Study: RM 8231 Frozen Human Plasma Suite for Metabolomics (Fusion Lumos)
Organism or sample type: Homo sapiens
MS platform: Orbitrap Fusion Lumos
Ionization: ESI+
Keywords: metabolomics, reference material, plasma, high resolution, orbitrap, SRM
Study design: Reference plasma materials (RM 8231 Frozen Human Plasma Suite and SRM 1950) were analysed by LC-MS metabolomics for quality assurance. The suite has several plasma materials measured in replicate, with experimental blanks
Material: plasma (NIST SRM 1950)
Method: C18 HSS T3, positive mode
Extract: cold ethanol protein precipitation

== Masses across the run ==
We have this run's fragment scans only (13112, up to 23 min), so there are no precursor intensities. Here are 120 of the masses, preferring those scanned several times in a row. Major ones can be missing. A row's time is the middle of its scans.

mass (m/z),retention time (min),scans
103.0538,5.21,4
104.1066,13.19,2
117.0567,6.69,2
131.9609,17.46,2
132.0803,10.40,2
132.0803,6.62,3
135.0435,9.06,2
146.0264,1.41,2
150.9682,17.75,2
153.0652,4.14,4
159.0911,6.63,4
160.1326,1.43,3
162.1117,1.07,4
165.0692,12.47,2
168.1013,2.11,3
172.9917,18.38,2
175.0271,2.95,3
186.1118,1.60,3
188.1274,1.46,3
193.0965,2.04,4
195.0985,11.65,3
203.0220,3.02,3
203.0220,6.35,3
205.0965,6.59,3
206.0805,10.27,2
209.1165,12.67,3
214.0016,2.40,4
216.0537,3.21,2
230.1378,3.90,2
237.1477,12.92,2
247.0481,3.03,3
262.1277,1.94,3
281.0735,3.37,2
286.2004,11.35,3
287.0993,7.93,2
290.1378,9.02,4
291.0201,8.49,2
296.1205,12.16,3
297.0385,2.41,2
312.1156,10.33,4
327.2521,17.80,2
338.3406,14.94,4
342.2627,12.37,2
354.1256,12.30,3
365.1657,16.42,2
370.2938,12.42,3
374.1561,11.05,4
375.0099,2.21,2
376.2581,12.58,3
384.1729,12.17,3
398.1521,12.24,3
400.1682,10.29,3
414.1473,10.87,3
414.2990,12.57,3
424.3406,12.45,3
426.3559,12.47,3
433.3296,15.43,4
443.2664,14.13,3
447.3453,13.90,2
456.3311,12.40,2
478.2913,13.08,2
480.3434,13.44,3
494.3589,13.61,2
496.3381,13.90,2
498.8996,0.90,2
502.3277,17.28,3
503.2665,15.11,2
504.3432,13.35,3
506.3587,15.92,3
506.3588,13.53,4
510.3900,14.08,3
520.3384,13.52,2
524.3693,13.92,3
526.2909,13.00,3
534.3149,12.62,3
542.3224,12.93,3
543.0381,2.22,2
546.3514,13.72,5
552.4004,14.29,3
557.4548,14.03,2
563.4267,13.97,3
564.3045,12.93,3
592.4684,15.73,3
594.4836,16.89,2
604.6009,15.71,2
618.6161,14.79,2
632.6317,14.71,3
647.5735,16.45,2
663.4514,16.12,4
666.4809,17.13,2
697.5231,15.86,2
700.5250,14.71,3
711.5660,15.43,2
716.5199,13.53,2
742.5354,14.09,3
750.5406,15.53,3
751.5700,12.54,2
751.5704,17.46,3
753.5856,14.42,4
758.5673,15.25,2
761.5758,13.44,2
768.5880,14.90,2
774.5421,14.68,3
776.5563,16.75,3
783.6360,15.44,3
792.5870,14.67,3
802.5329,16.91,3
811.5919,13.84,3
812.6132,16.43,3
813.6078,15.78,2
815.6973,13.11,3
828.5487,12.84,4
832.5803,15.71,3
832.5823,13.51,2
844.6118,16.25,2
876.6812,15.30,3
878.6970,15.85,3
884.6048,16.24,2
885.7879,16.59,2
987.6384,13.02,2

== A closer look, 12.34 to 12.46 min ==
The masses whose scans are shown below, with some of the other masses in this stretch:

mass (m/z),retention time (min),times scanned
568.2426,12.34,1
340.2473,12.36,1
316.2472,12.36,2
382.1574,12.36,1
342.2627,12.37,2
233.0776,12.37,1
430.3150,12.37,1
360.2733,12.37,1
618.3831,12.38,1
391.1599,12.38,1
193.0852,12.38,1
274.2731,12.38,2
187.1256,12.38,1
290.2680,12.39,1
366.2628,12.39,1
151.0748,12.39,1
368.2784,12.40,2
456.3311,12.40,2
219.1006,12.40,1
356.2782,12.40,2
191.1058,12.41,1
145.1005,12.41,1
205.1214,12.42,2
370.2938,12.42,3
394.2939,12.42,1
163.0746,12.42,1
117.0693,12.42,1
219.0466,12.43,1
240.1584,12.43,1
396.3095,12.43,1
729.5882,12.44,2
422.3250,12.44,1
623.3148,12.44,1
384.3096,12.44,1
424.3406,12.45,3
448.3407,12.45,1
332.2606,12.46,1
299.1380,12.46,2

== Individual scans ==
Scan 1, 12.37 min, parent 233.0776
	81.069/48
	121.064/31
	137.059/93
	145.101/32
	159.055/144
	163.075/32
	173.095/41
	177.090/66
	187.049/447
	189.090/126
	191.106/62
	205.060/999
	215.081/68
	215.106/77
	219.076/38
Ion formula probably C11H14NaO4+. This ion alone may not settle the call.

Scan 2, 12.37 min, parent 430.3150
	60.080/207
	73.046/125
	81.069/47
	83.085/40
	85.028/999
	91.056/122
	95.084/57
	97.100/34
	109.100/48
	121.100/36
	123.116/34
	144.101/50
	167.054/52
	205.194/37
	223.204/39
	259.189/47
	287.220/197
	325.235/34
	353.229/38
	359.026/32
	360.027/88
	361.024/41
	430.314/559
[M+H]+ of CAR 16:1;O2, C23H43NO6 (rule-based lipid annotation).
Annotated peaks: 430.314: C23H44NO6+ (precursor); 287.220: C16H31O4+; 259.189: C14H27O4+; 167.054: C5H11O6+; 144.101: C7H14NO2+; 109.100: C8H13+; 95.084: C7H11+; 85.028: C4H5O2+; 83.085: C6H11+; 81.069: C6H9+; 60.080: C3H10N+

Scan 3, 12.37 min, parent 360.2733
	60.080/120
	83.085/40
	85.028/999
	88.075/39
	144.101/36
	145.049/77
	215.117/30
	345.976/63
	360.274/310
Level 3: CAR 12:0;O | C19H37NO5 | [M+H]+.
Annotated peaks: 360.274: C19H38NO5+ (precursor); 145.049: C6H9O4+; 85.028: C4H5O2+; 83.085: C6H11+; 60.080: C3H10N+

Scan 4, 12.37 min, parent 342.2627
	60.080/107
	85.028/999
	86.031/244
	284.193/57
Fragments are those of a acylcarnitine. Mass fits CAR 12:1, C19H35NO4, as [M+H]+.
Annotated peaks: 85.028: C4H5O2+; 60.080: C3H10N+

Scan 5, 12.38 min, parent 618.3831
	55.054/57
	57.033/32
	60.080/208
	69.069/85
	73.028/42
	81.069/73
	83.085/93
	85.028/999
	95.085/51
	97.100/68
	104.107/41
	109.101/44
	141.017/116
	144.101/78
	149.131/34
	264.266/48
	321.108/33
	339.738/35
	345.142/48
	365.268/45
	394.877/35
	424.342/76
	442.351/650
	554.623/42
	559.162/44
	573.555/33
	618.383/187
Ion C31H56NO11+, likely [M+H]+ of C31H55NO11; structure open. (p = 0.85). Likely class: Fatty Acyls.
Annotated peaks: 618.383: C31H56NO11+ (precursor); 264.266: C18H34N+; 144.101: C7H14NO2+; 141.017: C6H5O4+; 109.101: C8H13+; 104.107: C5H14NO+; 97.100: C7H13+; 95.085: C7H11+; 85.028: C4H5O2+; 83.085: C6H11+; 81.069: C6H9+; 73.028: C3H5O2+; 69.069: C5H9+; 60.080: C3H10N+; 55.054: C4H7+

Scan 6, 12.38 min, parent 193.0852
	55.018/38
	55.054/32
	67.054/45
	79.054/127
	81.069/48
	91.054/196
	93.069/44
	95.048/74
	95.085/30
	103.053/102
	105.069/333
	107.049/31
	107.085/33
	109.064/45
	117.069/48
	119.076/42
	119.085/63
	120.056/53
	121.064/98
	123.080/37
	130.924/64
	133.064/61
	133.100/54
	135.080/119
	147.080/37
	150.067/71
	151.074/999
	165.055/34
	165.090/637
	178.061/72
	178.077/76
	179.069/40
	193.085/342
Composition C11H13O3+; not identified further. (p = 1.00).
Annotated peaks: 193.085: C11H13O3+ (precursor); 179.069: C10H11O3+; 165.090: C10H13O2+; 151.074: C9H11O2+; 135.080: C9H11O+; 133.064: C9H9O+; 121.064: C8H9O+; 119.085: C9H11+; 117.069: C9H9+; 109.064: C7H9O+; 105.069: C8H9+; 103.053: C8H7+; 95.048: C6H7O+; 93.069: C7H9+; 91.054: C7H7+; 81.069: C6H9+; 79.054: C6H7+; 67.054: C5H7+

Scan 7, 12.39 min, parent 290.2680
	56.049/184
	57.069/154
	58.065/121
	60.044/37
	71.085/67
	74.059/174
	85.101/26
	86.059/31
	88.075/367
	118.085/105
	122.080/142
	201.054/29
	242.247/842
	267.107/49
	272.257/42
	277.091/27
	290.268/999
Composition C16H36NO3+; not identified further. (p = 0.99). Likely class: Organonitrogen compounds.
Annotated peaks: 290.268: C16H36NO3+ (precursor); 272.257: C16H34NO2+; 242.247: C15H32NO+; 122.080: C4H12NO3+; 118.085: C5H12NO2+; 88.075: C4H10NO+; 74.059: C3H8NO+; 71.085: C5H11+; 60.044: C2H6NO+; 58.065: C3H8N+; 57.069: C4H9+; 56.049: C3H6N+

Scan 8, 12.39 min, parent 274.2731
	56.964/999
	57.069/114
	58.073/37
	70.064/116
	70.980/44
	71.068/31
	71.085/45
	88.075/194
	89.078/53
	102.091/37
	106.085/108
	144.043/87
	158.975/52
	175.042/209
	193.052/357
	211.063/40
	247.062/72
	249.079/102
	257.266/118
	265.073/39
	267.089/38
Ion formula probably C16H36NO2+. Much of the strong signal is not assigned to this ion.

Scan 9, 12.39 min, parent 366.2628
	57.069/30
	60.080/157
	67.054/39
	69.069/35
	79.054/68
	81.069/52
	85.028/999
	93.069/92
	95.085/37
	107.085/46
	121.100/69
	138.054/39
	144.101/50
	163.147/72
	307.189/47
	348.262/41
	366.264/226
[M+H]+ of CAR 14:3, C21H35NO4 (rule-based lipid annotation).
Annotated peaks: 366.264: C21H36NO4+ (precursor); 307.189: C18H27O4+; 163.147: C12H19+; 144.101: C7H14NO2+; 121.100: C9H13+; 107.085: C8H11+; 93.069: C7H9+; 85.028: C4H5O2+; 81.069: C6H9+; 79.054: C6H7+; 60.080: C3H10N+

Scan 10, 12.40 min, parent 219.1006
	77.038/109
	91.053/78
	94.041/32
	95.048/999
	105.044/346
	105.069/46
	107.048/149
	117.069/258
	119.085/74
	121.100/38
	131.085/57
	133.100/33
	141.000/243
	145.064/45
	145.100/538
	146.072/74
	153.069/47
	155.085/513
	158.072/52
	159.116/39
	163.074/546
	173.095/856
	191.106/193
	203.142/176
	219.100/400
Composition C13H15O3+; not identified further. (p = 1.00).
Annotated peaks: 219.100: C13H15O3+ (precursor); 191.106: C12H15O2+; 173.095: C12H13O+; 163.074: C10H11O2+; 155.085: C12H11+; 153.069: C12H9+; 145.100: C11H13+; 145.064: C10H9O+; 131.085: C10H11+; 119.085: C9H11+; 117.069: C9H9+; 107.048: C7H7O+; 105.069: C8H9+; 95.048: C6H7O+; 91.053: C7H7+; 77.038: C6H5+

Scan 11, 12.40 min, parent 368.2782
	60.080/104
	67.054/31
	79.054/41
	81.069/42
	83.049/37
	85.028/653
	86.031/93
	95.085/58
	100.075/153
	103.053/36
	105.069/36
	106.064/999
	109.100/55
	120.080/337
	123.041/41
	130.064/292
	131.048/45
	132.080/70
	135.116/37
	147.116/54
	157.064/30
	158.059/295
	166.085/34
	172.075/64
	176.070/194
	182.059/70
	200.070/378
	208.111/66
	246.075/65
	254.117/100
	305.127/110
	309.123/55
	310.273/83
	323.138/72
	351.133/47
Composition C21H38NO4+; not identified further. (p = 1.00). Likely class: Fatty Acyls.
Annotated peaks: 310.273: C19H36NO2+; 176.070: C10H10NO2+; 172.075: C11H10NO+; 158.059: C10H8NO+; 147.116: C11H15+; 132.080: C9H10N+; 131.048: C9H7O+; 130.064: C9H8N+; 120.080: C8H10N+; 109.100: C8H13+; 106.064: C7H8N+; 100.075: C5H10NO+; 95.085: C7H11+; 85.028: C4H5O2+; 81.069: C6H9+; 79.054: C6H7+; 60.080: C3H10N+

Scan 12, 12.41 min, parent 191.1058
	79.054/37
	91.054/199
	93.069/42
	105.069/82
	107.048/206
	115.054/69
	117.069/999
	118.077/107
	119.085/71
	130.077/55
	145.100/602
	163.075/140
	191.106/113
Composition C12H15O2+; not identified further. Possibly formed in the source. (p = 1.00).
Annotated peaks: 191.106: C12H15O2+ (precursor); 163.075: C10H11O2+; 145.100: C11H13+; 119.085: C9H11+; 118.077: C9H10+•; 117.069: C9H9+; 115.054: C9H7+; 107.048: C7H7O+; 105.069: C8H9+; 93.069: C7H9+; 91.054: C7H7+

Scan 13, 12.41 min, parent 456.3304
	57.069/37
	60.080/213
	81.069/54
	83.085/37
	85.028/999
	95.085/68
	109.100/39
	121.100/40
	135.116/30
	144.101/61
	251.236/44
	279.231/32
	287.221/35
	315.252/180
Fragments are those of a acylcarnitine. Mass fits CAR 18:2;O2, C25H45NO6, as [M+H]+.
Annotated peaks: 251.236: C17H31O+; 144.101: C7H14NO2+; 95.085: C7H11+; 85.028: C4H5O2+; 81.069: C6H9+; 60.080: C3H10N+

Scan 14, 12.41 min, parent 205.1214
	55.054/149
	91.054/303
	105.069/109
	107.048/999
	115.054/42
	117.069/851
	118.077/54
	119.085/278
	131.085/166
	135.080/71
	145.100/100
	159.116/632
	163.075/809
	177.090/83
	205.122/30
Composition C13H17O2+; not identified further. (p = 1.00). Likely class: Phenylpropanoic acids. Possibly formed in the source.
Annotated peaks: 205.122: C13H17O2+ (precursor); 177.090: C11H13O2+; 163.075: C10H11O2+; 159.116: C12H15+; 145.100: C11H13+; 135.080: C9H11O+; 131.085: C10H11+; 119.085: C9H11+; 117.069: C9H9+; 115.054: C9H7+; 107.048: C7H7O+; 105.069: C8H9+; 91.054: C7H7+; 55.054: C4H7+

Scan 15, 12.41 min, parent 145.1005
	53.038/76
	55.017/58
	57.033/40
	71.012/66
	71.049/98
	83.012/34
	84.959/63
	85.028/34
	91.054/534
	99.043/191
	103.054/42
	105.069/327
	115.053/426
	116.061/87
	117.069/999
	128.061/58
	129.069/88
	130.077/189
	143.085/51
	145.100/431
Composition C11H13+; not identified further. (p = 1.00).
Annotated peaks: 145.100: C11H13+ (precursor); 130.077: C10H10+•; 129.069: C10H9+; 117.069: C9H9+; 115.053: C9H7+; 105.069: C8H9+; 103.054: C8H7+; 91.054: C7H7+; 53.038: C4H5+

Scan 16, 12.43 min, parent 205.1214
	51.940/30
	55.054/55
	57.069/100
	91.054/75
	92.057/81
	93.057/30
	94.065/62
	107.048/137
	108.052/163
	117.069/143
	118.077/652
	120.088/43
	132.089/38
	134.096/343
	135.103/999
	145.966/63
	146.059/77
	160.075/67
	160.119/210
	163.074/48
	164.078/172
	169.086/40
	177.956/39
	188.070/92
Ion formula probably C13H17O2+. Possibly formed in the source. Much of the strong signal is not assigned to this ion.

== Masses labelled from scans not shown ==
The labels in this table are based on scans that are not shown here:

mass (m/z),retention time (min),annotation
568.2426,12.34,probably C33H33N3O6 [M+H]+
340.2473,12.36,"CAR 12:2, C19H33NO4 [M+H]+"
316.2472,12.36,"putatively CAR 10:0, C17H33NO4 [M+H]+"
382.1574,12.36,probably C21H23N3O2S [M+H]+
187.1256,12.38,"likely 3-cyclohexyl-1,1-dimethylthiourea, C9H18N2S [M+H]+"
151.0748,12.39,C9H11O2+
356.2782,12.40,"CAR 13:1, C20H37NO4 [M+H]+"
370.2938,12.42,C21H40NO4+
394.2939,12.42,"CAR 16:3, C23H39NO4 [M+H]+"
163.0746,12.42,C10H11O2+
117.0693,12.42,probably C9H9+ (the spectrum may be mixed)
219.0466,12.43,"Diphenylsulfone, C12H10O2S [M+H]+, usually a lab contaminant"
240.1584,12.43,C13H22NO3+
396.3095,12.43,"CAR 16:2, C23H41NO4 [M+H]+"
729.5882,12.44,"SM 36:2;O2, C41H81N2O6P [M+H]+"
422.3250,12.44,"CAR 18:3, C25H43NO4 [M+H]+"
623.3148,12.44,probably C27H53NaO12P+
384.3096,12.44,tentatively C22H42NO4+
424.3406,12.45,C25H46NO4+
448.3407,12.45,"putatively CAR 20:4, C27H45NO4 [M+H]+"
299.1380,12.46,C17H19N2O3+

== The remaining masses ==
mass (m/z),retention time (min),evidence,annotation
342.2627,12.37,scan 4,"CAR 12:1, C19H35NO4 [M+H]+"
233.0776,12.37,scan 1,tentatively C11H14NaO4+
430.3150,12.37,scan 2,"CAR 16:1;O2, C23H43NO6 [M+H]+"
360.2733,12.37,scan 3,"CAR 12:0;O, C19H37NO5 [M+H]+"
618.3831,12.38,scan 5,probably C31H55NO11 [M+H]+
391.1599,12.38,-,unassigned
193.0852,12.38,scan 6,C11H13O3+
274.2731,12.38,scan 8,tentatively C16H36NO2+ (the spectrum may be mixed)
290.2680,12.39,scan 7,C16H36NO3+
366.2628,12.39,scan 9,"CAR 14:3, C21H35NO4 [M+H]+"
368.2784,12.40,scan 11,C21H38NO4+
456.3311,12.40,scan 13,"CAR 18:2;O2, C25H45NO6 [M+H]+"
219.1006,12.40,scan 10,C13H15O3+
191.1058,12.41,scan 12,C12H15O2+
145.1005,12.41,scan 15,C11H13+
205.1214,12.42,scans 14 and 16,C13H17O2+
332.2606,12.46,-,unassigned